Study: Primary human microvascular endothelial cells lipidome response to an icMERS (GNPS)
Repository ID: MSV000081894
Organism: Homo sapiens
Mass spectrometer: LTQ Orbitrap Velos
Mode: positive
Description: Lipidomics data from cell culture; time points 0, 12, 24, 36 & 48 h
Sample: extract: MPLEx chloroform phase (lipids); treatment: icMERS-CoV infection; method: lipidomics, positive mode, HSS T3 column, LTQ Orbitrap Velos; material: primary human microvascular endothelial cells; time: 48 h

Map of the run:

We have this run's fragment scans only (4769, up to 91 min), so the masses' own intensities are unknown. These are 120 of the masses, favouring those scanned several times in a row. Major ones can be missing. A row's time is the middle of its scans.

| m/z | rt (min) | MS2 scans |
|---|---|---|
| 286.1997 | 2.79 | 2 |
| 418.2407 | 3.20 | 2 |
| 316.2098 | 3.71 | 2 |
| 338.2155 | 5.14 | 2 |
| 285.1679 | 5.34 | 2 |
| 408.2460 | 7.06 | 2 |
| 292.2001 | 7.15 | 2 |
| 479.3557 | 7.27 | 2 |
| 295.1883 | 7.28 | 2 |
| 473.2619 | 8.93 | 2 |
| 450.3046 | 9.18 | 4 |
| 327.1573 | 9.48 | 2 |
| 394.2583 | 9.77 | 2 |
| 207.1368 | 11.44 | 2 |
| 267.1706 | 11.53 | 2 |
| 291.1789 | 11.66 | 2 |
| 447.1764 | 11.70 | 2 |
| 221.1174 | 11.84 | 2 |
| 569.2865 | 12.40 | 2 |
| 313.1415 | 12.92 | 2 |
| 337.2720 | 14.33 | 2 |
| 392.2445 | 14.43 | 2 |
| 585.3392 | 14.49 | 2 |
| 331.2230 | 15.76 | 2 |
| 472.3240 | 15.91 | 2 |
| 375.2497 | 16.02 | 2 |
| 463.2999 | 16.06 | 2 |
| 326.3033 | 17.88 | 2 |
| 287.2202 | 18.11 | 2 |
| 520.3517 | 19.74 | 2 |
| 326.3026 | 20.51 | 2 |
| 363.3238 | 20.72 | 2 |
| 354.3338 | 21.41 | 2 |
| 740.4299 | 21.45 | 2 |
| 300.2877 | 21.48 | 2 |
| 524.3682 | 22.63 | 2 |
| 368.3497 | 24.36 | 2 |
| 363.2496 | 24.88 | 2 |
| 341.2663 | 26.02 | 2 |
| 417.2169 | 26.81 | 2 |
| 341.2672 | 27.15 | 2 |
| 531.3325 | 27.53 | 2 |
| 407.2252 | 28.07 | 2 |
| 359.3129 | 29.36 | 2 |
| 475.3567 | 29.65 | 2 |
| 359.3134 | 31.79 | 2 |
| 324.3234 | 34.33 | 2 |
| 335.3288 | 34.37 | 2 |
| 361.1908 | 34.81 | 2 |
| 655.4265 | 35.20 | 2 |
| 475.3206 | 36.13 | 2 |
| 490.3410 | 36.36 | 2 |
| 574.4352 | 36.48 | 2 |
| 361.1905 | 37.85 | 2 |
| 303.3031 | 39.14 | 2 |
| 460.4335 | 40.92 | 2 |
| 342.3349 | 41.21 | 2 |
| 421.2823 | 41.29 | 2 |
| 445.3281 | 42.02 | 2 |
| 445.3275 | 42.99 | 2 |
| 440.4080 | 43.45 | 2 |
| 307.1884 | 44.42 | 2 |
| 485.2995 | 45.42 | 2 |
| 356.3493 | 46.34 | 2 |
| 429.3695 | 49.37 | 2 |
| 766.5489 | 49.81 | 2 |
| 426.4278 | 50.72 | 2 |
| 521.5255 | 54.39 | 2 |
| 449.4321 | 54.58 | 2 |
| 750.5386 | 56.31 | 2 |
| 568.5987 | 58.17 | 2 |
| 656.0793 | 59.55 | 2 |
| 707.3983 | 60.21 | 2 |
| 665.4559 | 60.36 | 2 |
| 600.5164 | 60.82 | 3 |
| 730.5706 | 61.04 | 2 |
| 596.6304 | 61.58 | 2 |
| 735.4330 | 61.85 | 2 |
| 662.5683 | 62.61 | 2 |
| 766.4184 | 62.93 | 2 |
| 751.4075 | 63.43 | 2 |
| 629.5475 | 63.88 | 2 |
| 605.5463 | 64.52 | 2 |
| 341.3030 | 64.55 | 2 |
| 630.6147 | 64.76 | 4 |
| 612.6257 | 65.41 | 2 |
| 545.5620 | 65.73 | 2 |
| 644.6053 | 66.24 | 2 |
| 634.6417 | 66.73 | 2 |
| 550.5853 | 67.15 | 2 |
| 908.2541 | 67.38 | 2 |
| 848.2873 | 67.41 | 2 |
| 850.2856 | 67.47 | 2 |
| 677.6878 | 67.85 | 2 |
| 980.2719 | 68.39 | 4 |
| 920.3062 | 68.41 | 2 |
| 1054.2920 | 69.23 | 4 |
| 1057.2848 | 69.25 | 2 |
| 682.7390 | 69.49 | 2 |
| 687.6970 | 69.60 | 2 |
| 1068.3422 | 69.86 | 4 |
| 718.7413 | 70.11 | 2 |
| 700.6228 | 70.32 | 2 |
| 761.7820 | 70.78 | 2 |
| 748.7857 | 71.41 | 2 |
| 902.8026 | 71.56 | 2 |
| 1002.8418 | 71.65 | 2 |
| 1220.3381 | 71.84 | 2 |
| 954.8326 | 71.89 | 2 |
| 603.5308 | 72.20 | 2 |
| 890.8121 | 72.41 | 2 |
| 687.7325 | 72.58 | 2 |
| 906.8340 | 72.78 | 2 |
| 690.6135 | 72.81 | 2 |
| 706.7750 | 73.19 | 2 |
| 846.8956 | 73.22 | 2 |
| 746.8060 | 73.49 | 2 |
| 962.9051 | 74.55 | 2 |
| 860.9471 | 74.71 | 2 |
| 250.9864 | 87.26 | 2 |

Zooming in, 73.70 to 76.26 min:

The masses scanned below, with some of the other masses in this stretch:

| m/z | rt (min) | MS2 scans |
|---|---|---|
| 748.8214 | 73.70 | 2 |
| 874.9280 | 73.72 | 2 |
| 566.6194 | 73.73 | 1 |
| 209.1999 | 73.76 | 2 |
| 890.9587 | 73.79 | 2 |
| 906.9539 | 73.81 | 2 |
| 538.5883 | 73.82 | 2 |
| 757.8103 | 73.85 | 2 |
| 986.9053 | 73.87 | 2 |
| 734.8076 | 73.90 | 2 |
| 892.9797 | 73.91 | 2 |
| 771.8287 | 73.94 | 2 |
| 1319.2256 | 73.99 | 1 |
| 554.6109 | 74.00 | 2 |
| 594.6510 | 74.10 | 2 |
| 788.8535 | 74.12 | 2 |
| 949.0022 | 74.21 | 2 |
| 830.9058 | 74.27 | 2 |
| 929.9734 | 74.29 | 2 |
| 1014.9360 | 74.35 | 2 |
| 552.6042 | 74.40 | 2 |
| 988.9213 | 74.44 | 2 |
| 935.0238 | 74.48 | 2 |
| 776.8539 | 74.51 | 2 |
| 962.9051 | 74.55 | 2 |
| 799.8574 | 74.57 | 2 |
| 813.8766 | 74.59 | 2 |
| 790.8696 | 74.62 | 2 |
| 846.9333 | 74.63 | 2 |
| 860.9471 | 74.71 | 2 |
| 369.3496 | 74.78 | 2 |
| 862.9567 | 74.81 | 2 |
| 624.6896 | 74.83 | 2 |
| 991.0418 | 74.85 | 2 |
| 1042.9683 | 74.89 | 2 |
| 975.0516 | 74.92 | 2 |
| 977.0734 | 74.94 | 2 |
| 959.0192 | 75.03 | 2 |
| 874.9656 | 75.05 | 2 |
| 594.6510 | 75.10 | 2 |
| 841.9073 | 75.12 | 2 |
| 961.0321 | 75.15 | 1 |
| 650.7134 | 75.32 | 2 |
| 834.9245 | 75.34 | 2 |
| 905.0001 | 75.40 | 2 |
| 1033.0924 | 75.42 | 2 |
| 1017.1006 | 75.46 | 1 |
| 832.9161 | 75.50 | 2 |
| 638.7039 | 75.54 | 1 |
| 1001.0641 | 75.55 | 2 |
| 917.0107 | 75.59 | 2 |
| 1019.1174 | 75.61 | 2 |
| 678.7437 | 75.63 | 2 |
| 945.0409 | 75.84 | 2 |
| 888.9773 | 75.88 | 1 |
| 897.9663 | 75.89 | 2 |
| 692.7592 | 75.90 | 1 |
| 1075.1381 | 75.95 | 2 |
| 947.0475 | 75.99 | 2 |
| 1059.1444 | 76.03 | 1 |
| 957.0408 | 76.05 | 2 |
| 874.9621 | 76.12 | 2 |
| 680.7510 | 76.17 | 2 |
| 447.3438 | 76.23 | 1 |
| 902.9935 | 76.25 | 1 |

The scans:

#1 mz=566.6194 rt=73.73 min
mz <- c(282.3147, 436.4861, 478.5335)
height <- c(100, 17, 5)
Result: The ion is C38H80NO+. (p = 0.98).
Peak assignments:
- 282.3147 C19H40N+
- 436.4861 C30H62N+
- 478.5335 C33H68N+ (C5H12O lost)

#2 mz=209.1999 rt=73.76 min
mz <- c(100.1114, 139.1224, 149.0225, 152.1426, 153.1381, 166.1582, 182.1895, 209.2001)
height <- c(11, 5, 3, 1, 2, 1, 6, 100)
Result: Ion C13H25N2+, likely [M+H]+ of C13H24N2; structure open. (p = 0.82).
Peak assignments:
- 100.1114 C6H14N+
- 139.1224 C8H15N2+ (C5H10 lost)
- 152.1426 C10H18N+ (C3H7N lost)
- 153.1381 C9H17N2+ (C4H8 lost)
- 166.1582 C11H20N+ (C2H5N lost)
- 182.1895 C12H24N+ (HCN lost)
- 209.2001 C13H25N2+ precursor

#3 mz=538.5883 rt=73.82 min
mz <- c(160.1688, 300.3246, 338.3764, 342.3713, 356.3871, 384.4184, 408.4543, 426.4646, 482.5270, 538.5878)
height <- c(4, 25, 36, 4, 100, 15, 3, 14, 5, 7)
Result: The ion is C36H76NO+. (p = 0.96).
Peak assignments:
- 160.1688 C9H22NO+
- 300.3246 C19H42NO+
- 338.3764 C23H48N+
- 356.3871 C23H50NO+
- 384.4184 C25H54NO+
- 426.4646 C28H60NO+
- 482.5270 C32H68NO+ (C4H8 lost)
- 538.5878 C36H76NO+ precursor

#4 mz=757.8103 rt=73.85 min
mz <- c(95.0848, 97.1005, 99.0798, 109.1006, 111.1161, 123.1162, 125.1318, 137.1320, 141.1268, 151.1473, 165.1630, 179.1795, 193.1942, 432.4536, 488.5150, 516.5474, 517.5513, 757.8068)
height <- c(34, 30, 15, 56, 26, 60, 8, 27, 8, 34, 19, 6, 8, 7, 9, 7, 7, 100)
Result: Formula candidates: C53H105O+, score 0.67. Top candidate: [M+H]+ of C53H104O. Under C53H105O+: fragment formulas: 193.1942 C14H25+, 179.1795 C13H23+, 165.1630 C12H21+, 151.1473 C11H19+, 141.1268 C9H17O+, 137.1320 C10H17+, 125.1318 C9H17+, 123.1162 C9H15+, 111.1161 C8H15+, 109.1006 C8H13+, 99.0798 C6H11O+, 97.1005 C7H13+, 95.0848 C7H11+.

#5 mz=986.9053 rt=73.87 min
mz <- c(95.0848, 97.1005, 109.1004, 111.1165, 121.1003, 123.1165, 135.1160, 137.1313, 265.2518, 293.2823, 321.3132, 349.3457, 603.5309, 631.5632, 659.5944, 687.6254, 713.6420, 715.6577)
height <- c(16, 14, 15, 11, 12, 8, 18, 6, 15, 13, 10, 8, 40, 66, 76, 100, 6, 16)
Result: [M+NH4]+ of TG 60:3, C63H116O6 (rule-based lipid annotation).
Peak assignments:
- 95.0848 C7H11+
- 97.1005 C7H13+
- 109.1004 C8H13+
- 111.1165 C8H15+
- 121.1003 C9H13+
- 123.1165 C9H15+
- 135.1160 C10H15+
- 137.1313 C10H17+
- 265.2518 C18H33O+
- 293.2823 C20H37O+
- 321.3132 C22H41O+
- 349.3457 C24H45O+
- 603.5309 C39H71O4+
- 631.5632 C41H75O4+
- 659.5944 C43H79O4+
- 687.6254 C45H83O4+
- 713.6420 C47H85O4+
- 715.6577 C47H87O4+

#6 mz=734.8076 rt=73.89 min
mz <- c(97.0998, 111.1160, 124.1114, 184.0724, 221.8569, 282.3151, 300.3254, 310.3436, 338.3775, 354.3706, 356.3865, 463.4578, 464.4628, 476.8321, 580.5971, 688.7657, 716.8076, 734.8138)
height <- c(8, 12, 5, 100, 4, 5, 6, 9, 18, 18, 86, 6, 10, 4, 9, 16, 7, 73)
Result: Precursor loses C2H6O to 688.7657. Small ions: 124.1114 C8H14N+, 111.1160 C8H15+.

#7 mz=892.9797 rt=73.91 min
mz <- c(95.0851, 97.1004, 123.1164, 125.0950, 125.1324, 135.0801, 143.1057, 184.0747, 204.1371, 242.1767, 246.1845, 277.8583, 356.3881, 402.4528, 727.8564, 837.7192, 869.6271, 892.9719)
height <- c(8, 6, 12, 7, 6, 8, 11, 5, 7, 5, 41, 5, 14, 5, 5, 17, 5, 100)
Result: Small ions: 143.1057 C8H15O2+, 135.0801 C9H11O+, 125.1324 C9H17+, 123.1164 C9H15+, 97.1004 C7H13+, 95.0851 C7H11+.

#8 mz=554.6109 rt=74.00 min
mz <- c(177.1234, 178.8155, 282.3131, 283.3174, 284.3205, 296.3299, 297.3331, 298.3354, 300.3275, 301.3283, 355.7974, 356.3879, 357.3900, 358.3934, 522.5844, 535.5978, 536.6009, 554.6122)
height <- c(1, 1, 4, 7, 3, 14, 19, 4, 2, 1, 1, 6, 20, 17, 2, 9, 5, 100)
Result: Precursor loses H2O to 536.6009, CH4O to 522.5844.

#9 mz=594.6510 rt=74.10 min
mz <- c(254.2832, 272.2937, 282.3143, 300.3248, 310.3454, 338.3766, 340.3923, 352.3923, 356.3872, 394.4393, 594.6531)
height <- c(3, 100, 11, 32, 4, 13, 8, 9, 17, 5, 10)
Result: The ion is C40H84NO+. (p = 0.97). Likely class: Organonitrogen compounds.
Peak assignments:
- 272.2937 C17H38NO+
- 282.3143 C19H40N+
- 300.3248 C19H42NO+
- 310.3454 C21H44N+
- 338.3766 C23H48N+
- 340.3923 C23H50N+
- 352.3923 C24H50N+
- 356.3872 C23H50NO+
- 394.4393 C27H56N+
- 594.6531 C40H84NO+ precursor

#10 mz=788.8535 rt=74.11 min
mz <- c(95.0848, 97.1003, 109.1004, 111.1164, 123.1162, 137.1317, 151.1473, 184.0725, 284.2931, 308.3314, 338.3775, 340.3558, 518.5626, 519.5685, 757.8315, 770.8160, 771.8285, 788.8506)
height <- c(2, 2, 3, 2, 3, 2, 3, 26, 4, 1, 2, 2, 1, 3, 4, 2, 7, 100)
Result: Precursor loses NH3 to 771.8285. Small ions: 151.1473 C11H19+, 137.1317 C10H17+, 123.1162 C9H15+, 111.1164 C8H15+, 109.1004 C8H13+, 97.1003 C7H13+, 95.0848 C7H11+.

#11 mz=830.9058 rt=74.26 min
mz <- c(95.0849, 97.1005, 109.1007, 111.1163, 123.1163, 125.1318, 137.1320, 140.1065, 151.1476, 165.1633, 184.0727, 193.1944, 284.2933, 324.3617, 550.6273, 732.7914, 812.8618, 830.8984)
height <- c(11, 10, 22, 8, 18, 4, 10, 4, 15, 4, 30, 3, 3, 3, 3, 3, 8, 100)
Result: Small ions: 165.1633 C12H21+, 151.1476 C11H19+, 140.1065 C8H14NO+, 137.1320 C10H17+, 125.1318 C9H17+, 123.1163 C9H15+, 111.1163 C8H15+, 109.1007 C8H13+, 97.1005 C7H13+, 95.0849 C7H11+.

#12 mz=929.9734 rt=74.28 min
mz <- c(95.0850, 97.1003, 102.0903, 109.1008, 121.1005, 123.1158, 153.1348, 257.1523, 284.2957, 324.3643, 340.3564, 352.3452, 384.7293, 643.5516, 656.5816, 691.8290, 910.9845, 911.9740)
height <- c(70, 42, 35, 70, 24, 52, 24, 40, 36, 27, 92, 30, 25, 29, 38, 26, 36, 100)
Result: Small ions: 123.1158 C9H15+, 121.1005 C9H13+, 109.1008 C8H13+, 97.1003 C7H13+, 95.0850 C7H11+.

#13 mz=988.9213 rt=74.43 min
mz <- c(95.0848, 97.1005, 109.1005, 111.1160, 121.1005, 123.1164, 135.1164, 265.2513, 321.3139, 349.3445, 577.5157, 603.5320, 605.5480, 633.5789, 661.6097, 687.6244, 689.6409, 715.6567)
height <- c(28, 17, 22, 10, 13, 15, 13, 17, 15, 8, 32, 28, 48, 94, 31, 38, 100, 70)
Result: Level 3: TG 60:2 | C63H118O6 | [M+NH4]+. Only the total of carbons and double bonds is known.
Peak assignments:
- 95.0848 C7H11+
- 97.1005 C7H13+
- 109.1005 C8H13+
- 111.1160 C8H15+
- 121.1005 C9H13+
- 123.1164 C9H15+
- 135.1164 C10H15+
- 265.2513 C18H33O+
- 321.3139 C22H41O+
- 349.3445 C24H45O+
- 577.5157 C37H69O4+
- 603.5320 C39H71O4+
- 605.5480 C39H73O4+
- 633.5789 C41H77O4+
- 661.6097 C43H81O4+
- 687.6244 C45H83O4+
- 689.6409 C45H85O4+
- 715.6567 C47H87O4+

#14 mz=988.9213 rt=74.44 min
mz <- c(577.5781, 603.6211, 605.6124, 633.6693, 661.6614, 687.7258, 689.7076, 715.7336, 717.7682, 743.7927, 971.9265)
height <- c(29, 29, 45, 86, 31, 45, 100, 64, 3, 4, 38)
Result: Tentative composition C63H122NO6+.

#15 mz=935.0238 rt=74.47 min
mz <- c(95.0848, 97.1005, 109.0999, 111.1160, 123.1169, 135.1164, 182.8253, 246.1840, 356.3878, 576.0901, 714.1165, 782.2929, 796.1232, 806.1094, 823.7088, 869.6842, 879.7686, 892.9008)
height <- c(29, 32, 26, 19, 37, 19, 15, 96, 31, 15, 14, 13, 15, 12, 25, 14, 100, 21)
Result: Small ions: 135.1164 C10H15+, 123.1169 C9H15+, 111.1160 C8H15+, 97.1005 C7H13+, 95.0848 C7H11+.

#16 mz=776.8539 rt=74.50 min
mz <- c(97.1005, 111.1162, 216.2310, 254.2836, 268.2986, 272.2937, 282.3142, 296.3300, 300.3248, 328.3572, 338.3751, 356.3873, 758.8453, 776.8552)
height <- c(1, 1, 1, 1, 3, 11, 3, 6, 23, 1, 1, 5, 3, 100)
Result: Precursor loses H2O to 758.8453. Small ions: 97.1005 C7H13+.

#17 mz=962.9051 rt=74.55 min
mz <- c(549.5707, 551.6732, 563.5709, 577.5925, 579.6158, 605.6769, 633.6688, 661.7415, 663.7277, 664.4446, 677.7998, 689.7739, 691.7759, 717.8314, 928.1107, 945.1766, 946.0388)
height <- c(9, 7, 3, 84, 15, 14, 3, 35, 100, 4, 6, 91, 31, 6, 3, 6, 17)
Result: Tentative composition C61H120NO6+.

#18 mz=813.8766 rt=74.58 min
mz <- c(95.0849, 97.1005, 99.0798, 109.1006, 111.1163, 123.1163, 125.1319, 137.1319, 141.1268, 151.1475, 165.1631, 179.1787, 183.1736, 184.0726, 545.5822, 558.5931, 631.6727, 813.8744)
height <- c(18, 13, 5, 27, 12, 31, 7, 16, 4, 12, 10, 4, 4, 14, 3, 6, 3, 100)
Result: Small ions: 165.1631 C12H21+, 151.1475 C11H19+, 141.1268 C9H17O+, 137.1319 C10H17+, 125.1319 C9H17+, 123.1163 C9H15+, 111.1163 C8H15+, 109.1006 C8H13+, 99.0798 C6H11O+, 97.1005 C7H13+, 95.0849 C7H11+.

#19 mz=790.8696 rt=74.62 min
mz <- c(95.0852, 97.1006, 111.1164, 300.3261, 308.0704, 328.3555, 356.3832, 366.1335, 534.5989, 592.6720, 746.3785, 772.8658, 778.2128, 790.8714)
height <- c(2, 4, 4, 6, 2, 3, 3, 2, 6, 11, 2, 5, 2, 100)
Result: Small ions: 111.1164 C8H15+, 97.1006 C7H13+, 95.0852 C7H11+.

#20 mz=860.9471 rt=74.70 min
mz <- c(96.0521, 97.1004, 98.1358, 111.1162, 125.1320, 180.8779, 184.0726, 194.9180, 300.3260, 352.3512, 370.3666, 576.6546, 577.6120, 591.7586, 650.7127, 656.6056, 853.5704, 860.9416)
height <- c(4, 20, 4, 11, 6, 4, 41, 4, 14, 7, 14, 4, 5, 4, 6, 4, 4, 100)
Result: Small ions: 125.1320 C9H17+, 111.1162 C8H15+, 97.1004 C7H13+.

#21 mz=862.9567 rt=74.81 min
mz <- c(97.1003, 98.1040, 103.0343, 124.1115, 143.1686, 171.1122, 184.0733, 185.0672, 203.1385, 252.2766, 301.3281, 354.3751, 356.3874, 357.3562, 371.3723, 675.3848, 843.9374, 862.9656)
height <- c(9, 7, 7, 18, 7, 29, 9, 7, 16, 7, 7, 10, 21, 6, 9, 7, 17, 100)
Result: Small ions: 171.1122 C8H15N2O2+, 124.1115 C8H14N+, 97.1003 C7H13+.

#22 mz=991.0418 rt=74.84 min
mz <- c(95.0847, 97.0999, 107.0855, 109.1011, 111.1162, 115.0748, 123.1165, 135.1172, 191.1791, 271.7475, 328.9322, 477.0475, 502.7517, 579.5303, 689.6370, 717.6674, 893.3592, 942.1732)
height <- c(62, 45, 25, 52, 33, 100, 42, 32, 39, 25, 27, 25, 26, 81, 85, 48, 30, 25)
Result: Small ions: 123.1165 C9H15+, 115.0748 C6H11O2+, 111.1162 C8H15+, 109.1011 C8H13+, 107.0855 C8H11+, 95.0847 C7H11+.

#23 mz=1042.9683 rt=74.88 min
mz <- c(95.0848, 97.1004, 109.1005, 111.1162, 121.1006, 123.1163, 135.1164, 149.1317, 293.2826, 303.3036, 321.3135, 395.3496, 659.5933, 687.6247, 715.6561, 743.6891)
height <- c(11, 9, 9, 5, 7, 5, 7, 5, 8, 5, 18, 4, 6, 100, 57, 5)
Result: Ion C67H128NO6+, likely [M+NH4]+ of C67H124O6; structure open. (p = 0.99).
Peak assignments:
- 95.0848 C7H11+
- 97.1004 C7H13+
- 109.1005 C8H13+
- 111.1162 C8H15+
- 121.1006 C9H13+
- 123.1163 C9H15+
- 135.1164 C10H15+
- 149.1317 C11H17+
- 293.2826 C20H37O+
- 303.3036 C22H39+
- 321.3135 C22H41O+
- 395.3496 C25H47O3+
- 659.5933 C43H79O4+
- 687.6247 C45H83O4+
- 715.6561 C47H87O4+
- 743.6891 C49H91O4+

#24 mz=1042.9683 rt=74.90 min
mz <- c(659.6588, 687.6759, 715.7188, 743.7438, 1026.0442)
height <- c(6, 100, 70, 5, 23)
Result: Tentative composition C67H128NO6+. This scan alone may not settle the call.

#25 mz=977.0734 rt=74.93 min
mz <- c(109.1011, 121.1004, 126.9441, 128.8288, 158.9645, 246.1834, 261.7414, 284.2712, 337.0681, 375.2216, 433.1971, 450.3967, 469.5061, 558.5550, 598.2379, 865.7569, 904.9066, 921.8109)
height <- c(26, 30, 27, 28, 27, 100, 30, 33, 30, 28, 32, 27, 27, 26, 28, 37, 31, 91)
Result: Small ions: 121.1004 C9H13+, 109.1011 C8H13+.

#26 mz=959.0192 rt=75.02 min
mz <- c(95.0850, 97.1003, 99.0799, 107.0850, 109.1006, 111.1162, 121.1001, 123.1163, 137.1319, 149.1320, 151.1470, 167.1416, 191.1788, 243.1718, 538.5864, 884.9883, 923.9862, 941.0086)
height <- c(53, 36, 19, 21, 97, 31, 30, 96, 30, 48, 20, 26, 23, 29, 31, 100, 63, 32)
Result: Precursor loses H2O to 941.0086, H2O + NH3 to 923.9862. Small ions: 151.1470 C11H19+, 149.1320 C11H17+, 137.1319 C10H17+, 123.1163 C9H15+, 121.1001 C9H13+, 111.1162 C8H15+, 109.1006 C8H13+, 107.0850 C8H11+, 99.0799 C6H11O+, 97.1003 C7H13+, 95.0850 C7H11+.

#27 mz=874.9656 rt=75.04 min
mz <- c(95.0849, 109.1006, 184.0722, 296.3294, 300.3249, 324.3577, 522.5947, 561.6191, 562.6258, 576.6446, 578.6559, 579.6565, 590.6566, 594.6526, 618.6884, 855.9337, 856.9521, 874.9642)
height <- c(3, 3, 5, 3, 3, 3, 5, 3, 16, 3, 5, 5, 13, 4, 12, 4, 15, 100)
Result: Small ions: 109.1006 C8H13+, 95.0849 C7H11+.

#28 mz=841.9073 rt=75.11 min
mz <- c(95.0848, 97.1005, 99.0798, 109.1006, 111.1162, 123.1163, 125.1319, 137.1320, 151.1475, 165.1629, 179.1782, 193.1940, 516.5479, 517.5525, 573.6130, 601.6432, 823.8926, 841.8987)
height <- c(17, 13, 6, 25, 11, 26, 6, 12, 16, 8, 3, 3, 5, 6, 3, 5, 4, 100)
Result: Small ions: 165.1629 C12H21+, 151.1475 C11H19+, 137.1320 C10H17+, 125.1319 C9H17+, 123.1163 C9H15+, 111.1162 C8H15+, 109.1006 C8H13+, 99.0798 C6H11O+, 97.1005 C7H13+, 95.0848 C7H11+.

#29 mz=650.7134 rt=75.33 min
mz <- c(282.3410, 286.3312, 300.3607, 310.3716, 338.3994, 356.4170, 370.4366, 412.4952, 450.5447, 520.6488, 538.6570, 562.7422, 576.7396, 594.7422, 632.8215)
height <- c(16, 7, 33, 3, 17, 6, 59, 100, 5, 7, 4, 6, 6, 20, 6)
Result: The ion is C44H92NO+. This scan alone may not settle the call. Some main peaks are unassigned, so the spectrum may be mixed.

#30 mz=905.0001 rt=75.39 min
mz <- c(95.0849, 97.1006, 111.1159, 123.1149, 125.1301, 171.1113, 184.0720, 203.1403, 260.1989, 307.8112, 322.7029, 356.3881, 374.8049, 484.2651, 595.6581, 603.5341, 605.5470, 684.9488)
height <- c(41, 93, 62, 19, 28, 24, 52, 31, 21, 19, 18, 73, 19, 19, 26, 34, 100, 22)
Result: Small ions: 111.1159 C8H15+, 97.1006 C7H13+, 95.0849 C7H11+.

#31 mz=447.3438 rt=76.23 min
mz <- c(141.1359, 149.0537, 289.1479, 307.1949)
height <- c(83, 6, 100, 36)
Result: Tentative composition C28H47O4+. Some main peaks are unassigned, so the spectrum may be mixed.

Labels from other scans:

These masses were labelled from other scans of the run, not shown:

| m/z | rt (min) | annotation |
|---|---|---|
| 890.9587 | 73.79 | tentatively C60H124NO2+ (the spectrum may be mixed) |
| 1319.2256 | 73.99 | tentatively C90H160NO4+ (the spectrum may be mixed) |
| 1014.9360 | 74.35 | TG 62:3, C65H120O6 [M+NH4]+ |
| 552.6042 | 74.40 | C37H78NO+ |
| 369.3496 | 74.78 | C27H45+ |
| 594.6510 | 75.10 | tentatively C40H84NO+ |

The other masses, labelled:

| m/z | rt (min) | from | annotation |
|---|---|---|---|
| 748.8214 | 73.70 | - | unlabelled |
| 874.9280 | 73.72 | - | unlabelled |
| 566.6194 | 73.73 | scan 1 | C38H80NO+ |
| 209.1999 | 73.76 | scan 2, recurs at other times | probably C13H24N2 [M+H]+ (perhaps background, or a peak's tail) |
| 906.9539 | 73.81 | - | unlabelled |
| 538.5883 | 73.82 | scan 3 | C36H76NO+ |
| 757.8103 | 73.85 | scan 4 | unlabelled |
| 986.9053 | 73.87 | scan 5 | TG 60:3, C63H116O6 [M+NH4]+ |
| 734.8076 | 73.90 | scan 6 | unlabelled |
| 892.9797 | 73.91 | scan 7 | unlabelled |
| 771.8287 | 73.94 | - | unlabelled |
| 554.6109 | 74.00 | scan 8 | unlabelled |
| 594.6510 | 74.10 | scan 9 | C40H84NO+ |
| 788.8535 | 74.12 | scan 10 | unlabelled |
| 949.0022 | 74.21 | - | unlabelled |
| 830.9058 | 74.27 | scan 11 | unlabelled |
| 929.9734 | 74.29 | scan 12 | unlabelled |
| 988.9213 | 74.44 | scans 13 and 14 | TG 60:2, C63H118O6 [M+NH4]+ |
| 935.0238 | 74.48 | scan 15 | unlabelled |
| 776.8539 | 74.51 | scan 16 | unlabelled |
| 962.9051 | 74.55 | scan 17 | tentatively C61H120NO6+ |
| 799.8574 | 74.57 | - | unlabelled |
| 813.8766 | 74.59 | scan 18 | unlabelled |
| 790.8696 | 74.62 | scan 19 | unlabelled |
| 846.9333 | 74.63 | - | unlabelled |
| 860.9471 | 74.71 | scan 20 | unlabelled |
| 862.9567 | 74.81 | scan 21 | unlabelled |
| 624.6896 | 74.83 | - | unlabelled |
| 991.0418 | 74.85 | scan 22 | unlabelled |
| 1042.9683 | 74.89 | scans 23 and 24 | probably C67H124O6 [M+NH4]+ |
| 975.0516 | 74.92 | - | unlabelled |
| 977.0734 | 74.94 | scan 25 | unlabelled |
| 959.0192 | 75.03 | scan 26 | unlabelled |
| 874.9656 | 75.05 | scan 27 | unlabelled |
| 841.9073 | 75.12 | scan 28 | unlabelled |
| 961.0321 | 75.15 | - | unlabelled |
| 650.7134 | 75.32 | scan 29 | probably C44H92NO+ (the spectrum may be mixed) |
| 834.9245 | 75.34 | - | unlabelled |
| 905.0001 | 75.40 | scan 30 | unlabelled |
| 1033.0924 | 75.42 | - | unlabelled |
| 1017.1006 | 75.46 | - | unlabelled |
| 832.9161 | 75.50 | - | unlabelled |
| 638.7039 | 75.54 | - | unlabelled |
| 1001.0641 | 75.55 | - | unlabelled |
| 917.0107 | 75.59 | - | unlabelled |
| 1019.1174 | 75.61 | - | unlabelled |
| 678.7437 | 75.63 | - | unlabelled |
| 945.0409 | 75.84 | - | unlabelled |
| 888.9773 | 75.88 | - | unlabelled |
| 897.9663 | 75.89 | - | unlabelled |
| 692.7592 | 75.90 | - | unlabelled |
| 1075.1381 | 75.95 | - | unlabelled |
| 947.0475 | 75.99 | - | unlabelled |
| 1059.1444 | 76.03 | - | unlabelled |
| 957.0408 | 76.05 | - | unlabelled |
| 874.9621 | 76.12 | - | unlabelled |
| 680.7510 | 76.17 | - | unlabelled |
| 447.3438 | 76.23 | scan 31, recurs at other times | tentatively C28H47O4+ (the spectrum may be mixed) (perhaps background, or a peak's tail) |
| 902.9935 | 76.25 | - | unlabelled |